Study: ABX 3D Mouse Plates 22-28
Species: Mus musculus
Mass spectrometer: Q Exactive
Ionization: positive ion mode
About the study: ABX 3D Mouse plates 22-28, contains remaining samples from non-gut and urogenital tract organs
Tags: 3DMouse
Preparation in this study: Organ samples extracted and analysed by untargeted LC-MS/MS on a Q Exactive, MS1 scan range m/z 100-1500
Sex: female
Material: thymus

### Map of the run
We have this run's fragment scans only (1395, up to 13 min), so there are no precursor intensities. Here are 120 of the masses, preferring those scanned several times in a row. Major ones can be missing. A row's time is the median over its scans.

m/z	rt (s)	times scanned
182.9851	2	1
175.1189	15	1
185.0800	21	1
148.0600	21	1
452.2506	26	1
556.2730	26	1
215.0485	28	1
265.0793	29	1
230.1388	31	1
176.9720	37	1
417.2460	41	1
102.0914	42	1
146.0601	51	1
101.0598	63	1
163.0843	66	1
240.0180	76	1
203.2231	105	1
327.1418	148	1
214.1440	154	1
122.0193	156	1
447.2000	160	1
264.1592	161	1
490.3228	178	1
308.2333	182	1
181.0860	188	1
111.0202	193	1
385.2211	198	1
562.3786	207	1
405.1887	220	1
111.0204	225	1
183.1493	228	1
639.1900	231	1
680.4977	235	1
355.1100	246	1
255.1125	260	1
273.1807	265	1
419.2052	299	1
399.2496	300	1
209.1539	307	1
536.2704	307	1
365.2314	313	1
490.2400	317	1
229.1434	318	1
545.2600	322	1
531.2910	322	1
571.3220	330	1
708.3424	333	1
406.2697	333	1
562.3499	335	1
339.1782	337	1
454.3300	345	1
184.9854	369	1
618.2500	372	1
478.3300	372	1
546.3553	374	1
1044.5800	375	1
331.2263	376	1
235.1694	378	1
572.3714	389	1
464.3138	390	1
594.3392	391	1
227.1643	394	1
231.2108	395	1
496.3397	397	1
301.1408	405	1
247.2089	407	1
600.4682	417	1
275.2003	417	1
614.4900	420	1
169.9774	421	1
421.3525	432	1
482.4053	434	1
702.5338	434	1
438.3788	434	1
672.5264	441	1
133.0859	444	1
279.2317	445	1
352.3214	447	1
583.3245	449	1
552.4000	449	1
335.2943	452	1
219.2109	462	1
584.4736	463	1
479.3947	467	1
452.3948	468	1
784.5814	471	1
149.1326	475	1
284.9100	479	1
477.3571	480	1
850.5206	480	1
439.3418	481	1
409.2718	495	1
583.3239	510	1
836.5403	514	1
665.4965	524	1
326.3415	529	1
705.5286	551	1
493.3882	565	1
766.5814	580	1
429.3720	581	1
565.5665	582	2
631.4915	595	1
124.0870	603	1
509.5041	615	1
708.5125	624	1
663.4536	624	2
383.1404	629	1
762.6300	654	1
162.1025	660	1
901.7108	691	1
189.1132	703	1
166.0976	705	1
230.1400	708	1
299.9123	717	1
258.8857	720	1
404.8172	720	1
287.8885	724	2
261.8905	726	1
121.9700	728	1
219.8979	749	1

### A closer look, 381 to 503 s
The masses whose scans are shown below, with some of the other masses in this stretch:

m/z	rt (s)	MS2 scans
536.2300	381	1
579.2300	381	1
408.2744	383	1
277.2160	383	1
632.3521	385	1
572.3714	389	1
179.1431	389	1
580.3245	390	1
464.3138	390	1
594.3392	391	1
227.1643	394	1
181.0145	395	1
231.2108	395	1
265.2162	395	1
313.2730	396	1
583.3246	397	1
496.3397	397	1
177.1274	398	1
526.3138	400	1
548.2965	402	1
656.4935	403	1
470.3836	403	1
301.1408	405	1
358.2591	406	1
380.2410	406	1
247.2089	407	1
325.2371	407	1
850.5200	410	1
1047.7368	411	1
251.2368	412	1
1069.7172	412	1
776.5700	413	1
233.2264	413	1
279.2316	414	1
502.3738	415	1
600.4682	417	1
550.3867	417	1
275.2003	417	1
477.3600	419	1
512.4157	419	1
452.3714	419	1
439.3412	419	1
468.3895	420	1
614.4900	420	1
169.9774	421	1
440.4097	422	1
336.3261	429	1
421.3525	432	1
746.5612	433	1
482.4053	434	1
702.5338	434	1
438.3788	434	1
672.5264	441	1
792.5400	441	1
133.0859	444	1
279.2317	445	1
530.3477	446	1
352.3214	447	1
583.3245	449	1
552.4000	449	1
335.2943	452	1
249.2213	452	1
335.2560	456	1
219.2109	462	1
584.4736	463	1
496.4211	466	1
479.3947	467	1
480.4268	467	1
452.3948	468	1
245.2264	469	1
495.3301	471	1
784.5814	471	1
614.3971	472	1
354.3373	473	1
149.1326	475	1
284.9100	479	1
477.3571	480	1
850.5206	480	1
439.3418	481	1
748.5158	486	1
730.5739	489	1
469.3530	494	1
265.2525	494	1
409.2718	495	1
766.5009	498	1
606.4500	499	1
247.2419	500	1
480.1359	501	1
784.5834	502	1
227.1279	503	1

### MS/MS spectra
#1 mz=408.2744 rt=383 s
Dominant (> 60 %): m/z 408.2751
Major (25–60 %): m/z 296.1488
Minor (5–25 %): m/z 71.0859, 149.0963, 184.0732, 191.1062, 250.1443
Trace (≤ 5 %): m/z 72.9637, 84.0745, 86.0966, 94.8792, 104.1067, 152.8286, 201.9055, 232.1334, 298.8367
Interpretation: The ion is C23H38NO5+. Class: Carboxylic acids and derivatives.
Annotated peaks: 71.0859 C5H11+; 86.0966 C5H12N+; 104.1067 C5H14NO+; 149.0963 C10H13O+; 191.1062 C12H15O2+; 232.1334 C14H18NO2+; 250.1443 C14H20NO3+; 296.1488 C15H22NO5+; 408.2751 C23H38NO5+ (precursor)

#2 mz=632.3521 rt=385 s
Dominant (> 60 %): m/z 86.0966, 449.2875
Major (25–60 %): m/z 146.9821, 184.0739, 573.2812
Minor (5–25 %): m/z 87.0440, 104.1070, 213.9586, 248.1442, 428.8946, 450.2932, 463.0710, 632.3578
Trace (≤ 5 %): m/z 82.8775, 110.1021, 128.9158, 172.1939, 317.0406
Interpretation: C29H56NO10P, [M+Na]+: PC 21:1;O2 or an isomer (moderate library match).
Annotated peaks: 86.0966 C5H12N+; 87.0440 C4H7O2+; 104.1070 C5H14NO+; 146.9821 C2H5NaO4P+; 317.0406 C10H15NaO8P+; 449.2875 C24H42NaO6+; 573.2812 C26H47NaO10P+; 632.3578 C29H56NNaO10P+ (precursor)

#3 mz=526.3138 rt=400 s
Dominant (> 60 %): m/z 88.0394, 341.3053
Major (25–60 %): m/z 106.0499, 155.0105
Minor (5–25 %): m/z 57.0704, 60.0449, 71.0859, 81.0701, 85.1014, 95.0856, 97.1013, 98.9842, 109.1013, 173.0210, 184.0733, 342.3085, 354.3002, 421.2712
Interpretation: A weak lead: LPS 18:0, C24H48NO9P, [M+H]+.
Annotated peaks: 57.0704 C4H9+; 60.0449 C2H6NO+; 71.0859 C5H11+; 81.0701 C6H9+; 85.1014 C6H13+; 88.0394 C3H6NO2+; 95.0856 C7H11+; 97.1013 C7H13+; 98.9842 H4O4P+; 106.0499 C3H8NO3+; 109.1013 C8H13+; 155.0105 C3H8O5P+; 173.0210 C3H10O6P+; 184.0733 C5H15NO4P+; 341.3053 C21H41O3+; 354.3002 C21H40NO3+; 421.2712 C21H42O6P+

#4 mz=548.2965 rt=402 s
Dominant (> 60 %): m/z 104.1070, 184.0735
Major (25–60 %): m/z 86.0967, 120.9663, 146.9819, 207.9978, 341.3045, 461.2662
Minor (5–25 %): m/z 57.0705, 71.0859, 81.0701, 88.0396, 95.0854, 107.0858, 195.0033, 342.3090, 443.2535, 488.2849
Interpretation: Elutes with scan 3, and the two masses fit one molecule, C24H48NO9P, as [M+H]+ there and [M+Na]+ here. The ion is then C24H48NNaO9P+.
Annotated peaks: 57.0705 C4H9+; 71.0859 C5H11+; 81.0701 C6H9+; 86.0967 C5H12N+; 88.0396 C3H6NO2+; 95.0854 C7H11+; 104.1070 C5H14NO+; 107.0858 C8H11+; 146.9819 C2H5NaO4P+; 195.0033 C3H9NaO6P+; 207.9978 C3H8NNaO6P+; 341.3045 C21H41O3+; 443.2535 C21H41NaO6P+; 461.2662 C23H42O7P+

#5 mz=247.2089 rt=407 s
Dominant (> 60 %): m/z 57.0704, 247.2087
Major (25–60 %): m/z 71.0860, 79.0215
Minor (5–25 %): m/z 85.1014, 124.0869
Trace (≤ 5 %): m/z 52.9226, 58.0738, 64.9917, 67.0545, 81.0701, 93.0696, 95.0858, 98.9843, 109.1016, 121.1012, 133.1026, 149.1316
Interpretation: C14H31OS+; most likely C14H30OS as [M+H]+. No structure assigned.
Annotated peaks: 57.0704 C4H9+; 71.0860 C5H11+; 79.0215 C2H7OS+; 81.0701 C6H9+; 85.1014 C6H13+; 95.0858 C7H11+; 109.1016 C8H13+; 247.2087 C14H31OS+ (precursor)
Structure candidates for C14H30OS [M+H]+, most likely first: 1-ethylsulfinyldodecane, CCCCCCCCCCCCS(=O)CC 0.47; something else 0.53

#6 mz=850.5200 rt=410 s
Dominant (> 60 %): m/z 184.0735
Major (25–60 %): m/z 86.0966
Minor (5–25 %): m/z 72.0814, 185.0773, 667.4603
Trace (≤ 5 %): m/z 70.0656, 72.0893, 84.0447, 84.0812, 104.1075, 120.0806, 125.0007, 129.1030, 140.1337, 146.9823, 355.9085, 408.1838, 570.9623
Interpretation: Tentative composition C44H78NNaO11P+.
Annotated peaks: 70.0656 C4H8N+; 72.0814 C4H10N+; 86.0966 C5H12N+; 104.1075 C5H14NO+; 146.9823 C2H5NaO4P+

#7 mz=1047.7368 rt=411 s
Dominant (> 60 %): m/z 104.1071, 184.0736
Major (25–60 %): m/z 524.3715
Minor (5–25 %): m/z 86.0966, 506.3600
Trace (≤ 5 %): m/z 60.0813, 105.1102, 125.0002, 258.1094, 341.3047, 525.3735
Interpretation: The ion is C52H109N2O14P2+. Class: Glycerophospholipids.
Annotated peaks: 60.0813 C3H10N+; 86.0966 C5H12N+; 104.1071 C5H14NO+; 125.0002 C2H6O4P+; 184.0736 C5H15NO4P+; 506.3600 C26H53NO6P+

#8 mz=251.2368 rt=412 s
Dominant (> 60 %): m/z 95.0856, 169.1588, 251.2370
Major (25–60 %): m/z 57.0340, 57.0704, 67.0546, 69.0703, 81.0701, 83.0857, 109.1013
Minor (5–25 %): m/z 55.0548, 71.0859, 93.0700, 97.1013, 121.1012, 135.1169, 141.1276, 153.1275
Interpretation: The ion is C17H31O+.
Annotated peaks: 55.0548 C4H7+; 57.0340 C3H5O+; 57.0704 C4H9+; 67.0546 C5H7+; 69.0703 C5H9+; 71.0859 C5H11+; 81.0701 C6H9+; 83.0857 C6H11+; 93.0700 C7H9+; 95.0856 C7H11+; 97.1013 C7H13+; 109.1013 C8H13+; 121.1012 C9H13+; 135.1169 C10H15+; 141.1276 C9H17O+; 153.1275 C10H17O+; 169.1588 C11H21O+; 251.2370 C17H31O+ (precursor)

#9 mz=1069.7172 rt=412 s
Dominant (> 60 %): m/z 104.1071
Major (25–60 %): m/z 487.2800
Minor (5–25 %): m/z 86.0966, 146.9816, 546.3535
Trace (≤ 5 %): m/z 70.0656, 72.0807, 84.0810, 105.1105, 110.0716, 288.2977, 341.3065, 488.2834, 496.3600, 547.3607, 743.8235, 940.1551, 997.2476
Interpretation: The ion is C52H108N2NaO14P2+.
Annotated peaks: 86.0966 C5H12N+; 104.1071 C5H14NO+; 146.9816 C2H5NaO4P+

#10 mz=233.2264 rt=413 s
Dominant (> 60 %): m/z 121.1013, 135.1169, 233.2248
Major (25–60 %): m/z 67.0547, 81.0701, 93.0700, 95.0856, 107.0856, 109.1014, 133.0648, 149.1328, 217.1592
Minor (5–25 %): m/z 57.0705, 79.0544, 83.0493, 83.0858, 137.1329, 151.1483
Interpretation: The ion is C17H29+.
Annotated peaks: 57.0705 C4H9+; 67.0547 C5H7+; 79.0544 C6H7+; 81.0701 C6H9+; 83.0858 C6H11+; 93.0700 C7H9+; 95.0856 C7H11+; 107.0856 C8H11+; 109.1014 C8H13+; 121.1013 C9H13+; 135.1169 C10H15+; 137.1329 C10H17+; 149.1328 C11H17+; 151.1483 C11H19+; 233.2248 C17H29+ (precursor)
Structure candidates for C17H30O [M+H-H2O]+, most likely first: heptadeca-7,9,12-trien-6-ol, CCCCC=CCC=CC=CC(O)CCCCC 0.08; C=CCCCCCC(O)C=CC=CCCCCC (in silico) 0.04; something else 0.88

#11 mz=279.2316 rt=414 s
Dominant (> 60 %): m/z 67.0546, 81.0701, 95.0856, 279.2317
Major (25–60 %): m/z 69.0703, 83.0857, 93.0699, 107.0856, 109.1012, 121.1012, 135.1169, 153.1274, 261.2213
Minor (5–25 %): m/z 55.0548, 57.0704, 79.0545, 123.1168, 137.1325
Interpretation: The ion is C18H31O2+. Class: Fatty Acyls.
Annotated peaks: 55.0548 C4H7+; 57.0704 C4H9+; 67.0546 C5H7+; 69.0703 C5H9+; 79.0545 C6H7+; 81.0701 C6H9+; 83.0857 C6H11+; 93.0699 C7H9+; 95.0856 C7H11+; 107.0856 C8H11+; 109.1012 C8H13+; 121.1012 C9H13+; 123.1168 C9H15+; 135.1169 C10H15+; 137.1325 C10H17+; 153.1274 C10H17O+; 261.2213 C18H29O+; 279.2317 C18H31O2+ (precursor)

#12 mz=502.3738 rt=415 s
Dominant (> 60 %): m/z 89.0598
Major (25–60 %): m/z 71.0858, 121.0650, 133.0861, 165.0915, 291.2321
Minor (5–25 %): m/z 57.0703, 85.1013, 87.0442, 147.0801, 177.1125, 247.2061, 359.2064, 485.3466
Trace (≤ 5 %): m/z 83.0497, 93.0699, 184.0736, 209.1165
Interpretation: The ion is C27H52NO7+.
Annotated peaks: 57.0703 C4H9+; 71.0858 C5H11+; 83.0497 C5H7O+; 85.1013 C6H13+; 87.0442 C4H7O2+; 121.0650 C8H9O+; 147.0801 C10H11O+; 165.0915 C10H13O2+; 209.1165 C12H17O3+; 247.2061 C17H27O+; 359.2064 C18H31O7+; 485.3466 C27H49O7+

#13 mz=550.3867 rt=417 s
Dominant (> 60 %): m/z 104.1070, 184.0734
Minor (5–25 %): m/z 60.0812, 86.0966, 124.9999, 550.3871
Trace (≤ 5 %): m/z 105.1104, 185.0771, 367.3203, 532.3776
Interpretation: Lipid: LPC 20:1 (C28H56NO7P, [M+H]+).
Annotated peaks: 60.0812 C3H10N+; 86.0966 C5H12N+; 104.1070 C5H14NO+; 124.9999 C2H6O4P+; 184.0734 C5H15NO4P+; 550.3871 C28H57NO7P+ (precursor)

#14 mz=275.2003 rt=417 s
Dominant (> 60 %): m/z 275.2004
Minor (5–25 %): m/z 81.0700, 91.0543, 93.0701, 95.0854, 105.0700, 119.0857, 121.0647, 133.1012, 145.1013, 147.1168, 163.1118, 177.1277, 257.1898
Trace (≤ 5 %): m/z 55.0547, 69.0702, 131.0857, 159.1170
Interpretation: The ion is C18H27O2+.
Annotated peaks: 55.0547 C4H7+; 69.0702 C5H9+; 81.0700 C6H9+; 91.0543 C7H7+; 93.0701 C7H9+; 95.0854 C7H11+; 105.0700 C8H9+; 119.0857 C9H11+; 121.0647 C8H9O+; 131.0857 C10H11+; 133.1012 C10H13+; 145.1013 C11H13+; 147.1168 C11H15+; 159.1170 C12H15+; 163.1118 C11H15O+; 177.1277 C12H17O+; 257.1898 C18H25O+; 275.2004 C18H27O2+ (precursor)

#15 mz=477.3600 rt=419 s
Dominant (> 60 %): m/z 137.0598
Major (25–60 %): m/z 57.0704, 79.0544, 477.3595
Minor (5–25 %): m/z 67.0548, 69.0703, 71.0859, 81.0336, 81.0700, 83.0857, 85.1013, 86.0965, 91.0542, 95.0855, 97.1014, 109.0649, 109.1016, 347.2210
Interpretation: By mass alone: 109.1016 C8H13+, 109.0649 C7H9O+, 97.1014 C7H13+, 95.0855 C7H11+, 91.0542 C7H7+, 86.0965 C5H12N+, 85.1013 C6H13+, 83.0857 C6H11+, 81.0700 C6H9+, 81.0336 C5H5O+, 79.0544 C6H7+, 71.0859 C5H11+, 69.0703 C5H9+, 67.0548 C5H7+, 57.0704 C4H9+. Ranked ion formulas (unconfirmed): C26H53O5S+, score 0.22. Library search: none.

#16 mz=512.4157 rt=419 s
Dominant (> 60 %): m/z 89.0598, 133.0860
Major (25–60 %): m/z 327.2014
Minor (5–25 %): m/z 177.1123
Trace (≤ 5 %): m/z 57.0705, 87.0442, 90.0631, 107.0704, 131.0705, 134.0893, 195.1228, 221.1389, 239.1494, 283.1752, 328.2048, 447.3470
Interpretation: C26H58NO8+; most likely C26H54O8 as [M+NH4]+. No structure assigned.
Annotated peaks: 89.0598 C4H9O2+; 133.0860 C6H13O3+; 177.1123 C8H17O4+; 327.2014 C14H31O8+

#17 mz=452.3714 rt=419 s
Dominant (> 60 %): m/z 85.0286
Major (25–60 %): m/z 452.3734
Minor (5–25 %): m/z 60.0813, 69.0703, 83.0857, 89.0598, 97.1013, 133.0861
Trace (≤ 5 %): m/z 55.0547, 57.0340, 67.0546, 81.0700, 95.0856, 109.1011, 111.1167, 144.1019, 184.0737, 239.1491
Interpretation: The ion is C27H50NO4+. Class: Fatty Acyls.
Annotated peaks: 60.0813 C3H10N+; 69.0703 C5H9+; 83.0857 C6H11+; 85.0286 C4H5O2+; 97.1013 C7H13+; 144.1019 C7H14NO2+; 452.3734 C27H50NO4+ (precursor)

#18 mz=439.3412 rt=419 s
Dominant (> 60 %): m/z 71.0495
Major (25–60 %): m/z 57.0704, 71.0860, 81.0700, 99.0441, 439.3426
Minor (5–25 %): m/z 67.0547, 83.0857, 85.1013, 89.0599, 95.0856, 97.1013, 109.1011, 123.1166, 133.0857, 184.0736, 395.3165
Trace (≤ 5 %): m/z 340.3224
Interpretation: The ion is C26H47O5+.
Annotated peaks: 57.0704 C4H9+; 67.0547 C5H7+; 71.0495 C4H7O+; 71.0860 C5H11+; 81.0700 C6H9+; 83.0857 C6H11+; 85.1013 C6H13+; 95.0856 C7H11+; 97.1013 C7H13+; 99.0441 C5H7O2+; 109.1011 C8H13+; 123.1166 C9H15+; 395.3165 C24H43O4+; 439.3426 C26H47O5+ (precursor)

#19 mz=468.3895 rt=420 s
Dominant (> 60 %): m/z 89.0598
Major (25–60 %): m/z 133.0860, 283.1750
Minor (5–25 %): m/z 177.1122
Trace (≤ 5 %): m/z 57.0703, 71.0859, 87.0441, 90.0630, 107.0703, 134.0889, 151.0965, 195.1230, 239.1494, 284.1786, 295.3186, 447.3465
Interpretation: C24H54NO7+; most likely C24H50O7 as [M+NH4]+. No structure assigned.
Annotated peaks: 283.1750 C12H27O7+
Structure candidates for C24H50O7 [M+NH4]+, most likely first: Hexaethylene glycol monododecyl ether, CCCCCCCCCCCCOCCOCCOCCOCCOCCOCCO 0.15; CCCCCCCCCCC(C)OCCOCCOCCOCCOCCOCCO (in silico) 0.05; CCCCCCCC(CCCC)OCCOCCOCCOCCOCCOCCO 0.04; something else 0.76

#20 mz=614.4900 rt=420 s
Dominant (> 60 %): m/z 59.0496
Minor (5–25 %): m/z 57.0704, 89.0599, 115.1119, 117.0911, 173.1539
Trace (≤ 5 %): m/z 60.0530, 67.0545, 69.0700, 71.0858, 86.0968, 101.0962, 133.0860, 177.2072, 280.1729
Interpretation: By mass alone: 173.1539 C10H21O2+, 117.0911 C6H13O2+, 115.1119 C7H15O+, 89.0599 C4H9O2+, 59.0496 C3H7O+, 57.0704 C4H9+. Ranked ion formulas (unconfirmed): C35H69NO5P+, score 0.36. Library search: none.

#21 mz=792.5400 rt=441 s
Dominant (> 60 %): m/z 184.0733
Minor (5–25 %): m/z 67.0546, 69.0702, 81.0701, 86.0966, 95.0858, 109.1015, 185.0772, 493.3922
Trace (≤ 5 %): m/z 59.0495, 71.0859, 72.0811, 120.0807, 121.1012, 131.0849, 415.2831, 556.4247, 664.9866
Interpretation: By mass alone: 109.1015 C8H13+, 95.0858 C7H11+, 86.0966 C5H12N+, 81.0701 C6H9+, 69.0702 C5H9+, 67.0546 C5H7+. No confident formula. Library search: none.

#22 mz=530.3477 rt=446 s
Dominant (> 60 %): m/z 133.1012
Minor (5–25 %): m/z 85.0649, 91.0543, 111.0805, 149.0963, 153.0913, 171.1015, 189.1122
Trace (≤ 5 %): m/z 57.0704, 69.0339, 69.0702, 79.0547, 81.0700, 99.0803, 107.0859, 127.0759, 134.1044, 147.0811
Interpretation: The ion is C31H48NO6+.
Annotated peaks: 57.0704 C4H9+; 85.0649 C5H9O+; 91.0543 C7H7+; 111.0805 C7H11O+; 133.1012 C10H13+; 149.0963 C10H13O+; 153.0913 C9H13O2+; 171.1015 C9H15O3+; 189.1122 C9H17O4+

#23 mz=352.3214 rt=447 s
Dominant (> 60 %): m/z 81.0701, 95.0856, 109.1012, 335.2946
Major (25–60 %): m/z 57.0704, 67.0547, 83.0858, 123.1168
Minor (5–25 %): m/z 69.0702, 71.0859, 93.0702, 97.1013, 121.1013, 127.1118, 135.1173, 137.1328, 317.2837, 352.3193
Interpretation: A weak lead: FA 22:3, C22H38O2, [M+NH4]+.
Annotated peaks: 57.0704 C4H9+; 67.0547 C5H7+; 69.0702 C5H9+; 71.0859 C5H11+; 81.0701 C6H9+; 83.0858 C6H11+; 93.0702 C7H9+; 95.0856 C7H11+; 97.1013 C7H13+; 109.1012 C8H13+; 121.1013 C9H13+; 123.1168 C9H15+; 127.1118 C8H15O+; 135.1173 C10H15+; 137.1328 C10H17+; 317.2837 C22H37O+; 335.2946 C22H39O2+; 352.3193 C22H42NO2+ (precursor)

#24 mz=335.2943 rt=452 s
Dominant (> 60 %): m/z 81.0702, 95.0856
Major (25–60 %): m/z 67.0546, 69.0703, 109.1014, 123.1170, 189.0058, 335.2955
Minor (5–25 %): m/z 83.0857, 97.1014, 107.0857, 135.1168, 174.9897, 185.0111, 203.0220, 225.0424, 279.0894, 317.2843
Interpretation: Appears at about the same time as scan 23, and the two masses fit one molecule, C22H38O2, as [M+NH4]+ there and [M+H]+ here. The ion is then C22H39O2+.
Annotated peaks: 67.0546 C5H7+; 69.0703 C5H9+; 81.0702 C6H9+; 83.0857 C6H11+; 95.0856 C7H11+; 97.1014 C7H13+; 107.0857 C8H11+; 109.1014 C8H13+; 123.1170 C9H15+; 135.1168 C10H15+; 317.2843 C22H37O+; 335.2955 C22H39O2+ (precursor)

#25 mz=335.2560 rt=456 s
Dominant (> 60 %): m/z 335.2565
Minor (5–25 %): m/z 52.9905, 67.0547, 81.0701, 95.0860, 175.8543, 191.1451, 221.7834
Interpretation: The ion is C19H36NaO3+. Another ion of the same compound would help confirm this.
Annotated peaks: 67.0547 C5H7+; 81.0701 C6H9+; 95.0860 C7H11+; 335.2565 C19H36NaO3+ (precursor)

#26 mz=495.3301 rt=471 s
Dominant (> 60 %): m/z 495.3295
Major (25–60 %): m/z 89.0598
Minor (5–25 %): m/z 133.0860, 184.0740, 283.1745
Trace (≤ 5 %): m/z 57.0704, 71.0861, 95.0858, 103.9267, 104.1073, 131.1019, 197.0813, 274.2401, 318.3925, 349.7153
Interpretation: By mass alone: 133.0860 C6H13O3+, 104.1073 C5H14NO+, 95.0858 C7H11+, 89.0598 C4H9O2+, 71.0861 C5H11+, 57.0704 C4H9+. Often a marker: 133.0860 (polyethylene glycol unit), 89.0598 (polyethylene glycol unit); isomers are possible. No confident formula. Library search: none.

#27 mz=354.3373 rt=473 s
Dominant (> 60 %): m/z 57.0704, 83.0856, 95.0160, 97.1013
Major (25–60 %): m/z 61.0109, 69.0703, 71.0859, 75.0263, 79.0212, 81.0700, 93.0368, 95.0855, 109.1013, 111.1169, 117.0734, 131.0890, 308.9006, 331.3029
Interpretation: Tentative composition C22H44NO2+.
Annotated peaks: 57.0704 C4H9+; 69.0703 C5H9+; 71.0859 C5H11+; 81.0700 C6H9+; 83.0856 C6H11+; 95.0855 C7H11+; 97.1013 C7H13+; 109.1013 C8H13+; 111.1169 C8H15+

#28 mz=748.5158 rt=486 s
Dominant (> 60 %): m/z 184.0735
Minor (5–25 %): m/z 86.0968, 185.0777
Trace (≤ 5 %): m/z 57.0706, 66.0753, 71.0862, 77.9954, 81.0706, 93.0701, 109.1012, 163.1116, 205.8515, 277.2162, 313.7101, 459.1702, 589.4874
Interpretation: Tentative composition C39H75NO10P+.
Annotated peaks: 86.0968 C5H12N+; 109.1012 C8H13+; 184.0735 C5H15NO4P+; 277.2162 C18H29O2+

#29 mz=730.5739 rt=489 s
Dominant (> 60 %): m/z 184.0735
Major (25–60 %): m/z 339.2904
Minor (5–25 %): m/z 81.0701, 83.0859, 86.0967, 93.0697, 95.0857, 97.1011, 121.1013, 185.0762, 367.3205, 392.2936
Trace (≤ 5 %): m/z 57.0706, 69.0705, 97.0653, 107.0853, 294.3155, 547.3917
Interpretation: The ion is C41H81NO7P+. Class: Glycerophospholipids.
Annotated peaks: 57.0706 C4H9+; 69.0705 C5H9+; 81.0701 C6H9+; 83.0859 C6H11+; 86.0967 C5H12N+; 93.0697 C7H9+; 95.0857 C7H11+; 97.0653 C6H9O+; 97.1011 C7H13+; 107.0853 C8H11+; 121.1013 C9H13+; 184.0735 C5H15NO4P+; 294.3155 C20H40N+; 339.2904 C21H39O3+; 367.3205 C23H43O3+

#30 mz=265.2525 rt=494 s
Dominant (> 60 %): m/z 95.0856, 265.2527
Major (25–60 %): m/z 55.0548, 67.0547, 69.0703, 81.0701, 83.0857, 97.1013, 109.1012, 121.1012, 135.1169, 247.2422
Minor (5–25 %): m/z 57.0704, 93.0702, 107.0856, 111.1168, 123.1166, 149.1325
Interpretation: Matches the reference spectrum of FA 18:1: C18H34O2, ion [M+H-H2O]+.
Annotated peaks: 55.0548 C4H7+; 57.0704 C4H9+; 67.0547 C5H7+; 69.0703 C5H9+; 81.0701 C6H9+; 83.0857 C6H11+; 93.0702 C7H9+; 95.0856 C7H11+; 97.1013 C7H13+; 107.0856 C8H11+; 109.1012 C8H13+; 111.1168 C8H15+; 121.1012 C9H13+; 123.1166 C9H15+; 135.1169 C10H15+; 149.1325 C11H17+; 247.2422 C18H31+; 265.2527 C18H33O+ (precursor)

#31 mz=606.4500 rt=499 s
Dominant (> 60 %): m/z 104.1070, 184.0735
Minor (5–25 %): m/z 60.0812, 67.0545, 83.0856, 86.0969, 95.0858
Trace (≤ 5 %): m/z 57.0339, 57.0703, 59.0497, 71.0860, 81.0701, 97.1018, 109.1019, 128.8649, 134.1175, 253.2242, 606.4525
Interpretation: Level 3: LPC 24:1 | C32H64NO7P | [M+H]+.
Annotated peaks: 57.0703 C4H9+; 60.0812 C3H10N+; 67.0545 C5H7+; 81.0701 C6H9+; 83.0856 C6H11+; 86.0969 C5H12N+; 95.0858 C7H11+; 104.1070 C5H14NO+; 184.0735 C5H15NO4P+; 606.4525 C32H65NO7P+ (precursor)

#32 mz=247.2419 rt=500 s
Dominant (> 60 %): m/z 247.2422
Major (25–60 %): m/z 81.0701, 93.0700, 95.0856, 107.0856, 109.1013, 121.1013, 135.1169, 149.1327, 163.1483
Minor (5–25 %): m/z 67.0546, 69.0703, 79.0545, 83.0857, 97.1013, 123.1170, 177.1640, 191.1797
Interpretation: The ion is C18H31+.
Annotated peaks: 67.0546 C5H7+; 69.0703 C5H9+; 79.0545 C6H7+; 81.0701 C6H9+; 83.0857 C6H11+; 93.0700 C7H9+; 95.0856 C7H11+; 97.1013 C7H13+; 107.0856 C8H11+; 109.1013 C8H13+; 121.1013 C9H13+; 123.1170 C9H15+; 135.1169 C10H15+; 149.1327 C11H17+; 163.1483 C12H19+; 177.1640 C13H21+; 191.1797 C14H23+; 247.2422 C18H31+ (precursor)

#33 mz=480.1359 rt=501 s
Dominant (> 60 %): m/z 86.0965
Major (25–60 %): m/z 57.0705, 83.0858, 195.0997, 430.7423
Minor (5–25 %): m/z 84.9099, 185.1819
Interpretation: By mass alone: 86.0965 C5H12N+, 83.0858 C6H11+, 57.0705 C4H9+. Often a marker: 86.0965 (leucine or isoleucine immonium); isomers are possible. No confident formula. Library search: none.

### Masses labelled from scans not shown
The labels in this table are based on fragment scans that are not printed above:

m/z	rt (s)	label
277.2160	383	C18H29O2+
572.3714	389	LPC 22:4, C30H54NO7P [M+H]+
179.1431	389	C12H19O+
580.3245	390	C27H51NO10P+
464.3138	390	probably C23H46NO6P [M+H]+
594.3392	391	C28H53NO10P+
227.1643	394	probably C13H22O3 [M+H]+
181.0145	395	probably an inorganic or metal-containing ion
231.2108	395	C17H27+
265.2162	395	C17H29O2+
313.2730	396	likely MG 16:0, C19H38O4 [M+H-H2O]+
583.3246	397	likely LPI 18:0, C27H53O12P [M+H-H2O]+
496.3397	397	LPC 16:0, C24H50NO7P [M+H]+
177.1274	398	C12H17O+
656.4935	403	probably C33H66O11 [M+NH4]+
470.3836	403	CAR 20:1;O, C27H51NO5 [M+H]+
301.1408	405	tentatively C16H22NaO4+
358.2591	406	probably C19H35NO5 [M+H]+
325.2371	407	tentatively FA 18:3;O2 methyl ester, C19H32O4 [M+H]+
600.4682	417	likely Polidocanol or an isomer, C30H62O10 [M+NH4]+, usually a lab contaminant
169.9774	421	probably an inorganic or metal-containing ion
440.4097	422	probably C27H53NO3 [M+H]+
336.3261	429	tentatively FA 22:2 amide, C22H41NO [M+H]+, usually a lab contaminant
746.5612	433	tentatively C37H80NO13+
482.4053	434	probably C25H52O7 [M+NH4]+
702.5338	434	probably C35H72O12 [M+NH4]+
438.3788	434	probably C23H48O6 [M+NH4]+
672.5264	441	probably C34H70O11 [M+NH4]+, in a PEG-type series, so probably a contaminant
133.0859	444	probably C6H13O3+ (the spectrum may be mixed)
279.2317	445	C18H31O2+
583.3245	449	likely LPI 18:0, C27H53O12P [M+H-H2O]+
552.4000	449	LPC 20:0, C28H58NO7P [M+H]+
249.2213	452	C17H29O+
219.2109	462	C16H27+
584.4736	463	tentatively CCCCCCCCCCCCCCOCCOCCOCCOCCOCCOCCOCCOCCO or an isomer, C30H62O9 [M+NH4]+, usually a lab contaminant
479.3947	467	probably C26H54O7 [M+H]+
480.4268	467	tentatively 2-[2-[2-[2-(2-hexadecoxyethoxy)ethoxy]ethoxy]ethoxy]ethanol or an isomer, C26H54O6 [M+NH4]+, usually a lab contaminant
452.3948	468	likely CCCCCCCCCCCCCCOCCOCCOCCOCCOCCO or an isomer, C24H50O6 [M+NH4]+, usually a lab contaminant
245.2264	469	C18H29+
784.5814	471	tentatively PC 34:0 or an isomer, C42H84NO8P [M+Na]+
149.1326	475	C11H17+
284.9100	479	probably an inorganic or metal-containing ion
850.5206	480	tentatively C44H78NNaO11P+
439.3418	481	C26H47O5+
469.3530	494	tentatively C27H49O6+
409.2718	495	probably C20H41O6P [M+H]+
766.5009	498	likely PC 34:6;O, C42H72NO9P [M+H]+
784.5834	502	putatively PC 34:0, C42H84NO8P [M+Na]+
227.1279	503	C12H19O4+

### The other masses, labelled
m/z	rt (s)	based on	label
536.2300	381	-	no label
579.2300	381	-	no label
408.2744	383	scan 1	C23H38NO5+
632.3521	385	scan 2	tentatively PC 21:1;O2 or an isomer, C29H56NO10P [M+Na]+
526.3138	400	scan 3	tentatively LPS 18:0, C24H48NO9P [M+H]+
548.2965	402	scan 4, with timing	probably [M+Na]+ of the molecule that gives 526.3138 (tentatively LPS 18:0)
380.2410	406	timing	probably [M+Na]+ of the molecule that gives 358.2591 (C19H35NO5)
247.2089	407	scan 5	probably C14H30OS [M+H]+
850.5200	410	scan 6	tentatively C44H78NNaO11P+
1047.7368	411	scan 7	C52H109N2O14P2+
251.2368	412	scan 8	C17H31O+
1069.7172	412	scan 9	C52H108N2NaO14P2+
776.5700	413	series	probably an ethoxylated polymer, in a series with steps of C2H4O
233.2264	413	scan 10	C17H29+
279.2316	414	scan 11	C18H31O2+
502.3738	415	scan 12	C27H52NO7+
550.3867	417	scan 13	LPC 20:1, C28H56NO7P [M+H]+
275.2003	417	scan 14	C18H27O2+
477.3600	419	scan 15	no label
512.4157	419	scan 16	probably C26H54O8 [M+NH4]+, in a PEG-type series, so probably a contaminant
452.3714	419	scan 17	C27H50NO4+
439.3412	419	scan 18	C26H47O5+
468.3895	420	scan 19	probably C24H50O7 [M+NH4]+, in a PEG-type series, so probably a contaminant
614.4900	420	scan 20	no label
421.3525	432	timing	probably [M+H]+ of the molecule that gives 438.3788 (C23H48O6)
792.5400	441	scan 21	no label
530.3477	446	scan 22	C31H48NO6+
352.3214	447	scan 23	tentatively FA 22:3, C22H38O2 [M+NH4]+
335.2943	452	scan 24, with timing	probably [M+H]+ of the molecule that gives 352.3214 (tentatively FA 22:3)
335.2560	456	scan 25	probably C19H36NaO3+
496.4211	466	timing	probably [M+NH4]+ of the molecule that gives 479.3947 (C26H54O7)
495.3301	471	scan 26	no label
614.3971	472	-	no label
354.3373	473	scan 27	tentatively C22H44NO2+
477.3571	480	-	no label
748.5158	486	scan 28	tentatively C39H75NO10P+
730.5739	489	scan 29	C41H81NO7P+
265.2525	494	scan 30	putatively FA 18:1, C18H34O2 [M+H-H2O]+
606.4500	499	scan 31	LPC 24:1, C32H64NO7P [M+H]+
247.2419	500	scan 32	C18H31+
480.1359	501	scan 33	no label

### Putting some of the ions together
- At 400 s, 2 masses probably come from one molecule, tentatively LPS 18:0 (C24H48NO9P): 526.3138 [M+H]+ and 548.2965 [M+Na]+.
- At 406 s, 2 masses probably come from one molecule, C19H35NO5: 358.2591 [M+H]+ and 380.2410 [M+Na]+.
- At 434 s, 2 masses probably come from one molecule, C23H48O6: 438.3788 [M+NH4]+ and 421.3525 [M+H]+.
- At 447 s, 2 masses probably come from one molecule, tentatively FA 22:3 (C22H38O2): 352.3214 [M+NH4]+ and 335.2943 [M+H]+.
- At 467 s, 2 masses probably come from one molecule, C26H54O7: 479.3947 [M+H]+ and 496.4211 [M+NH4]+.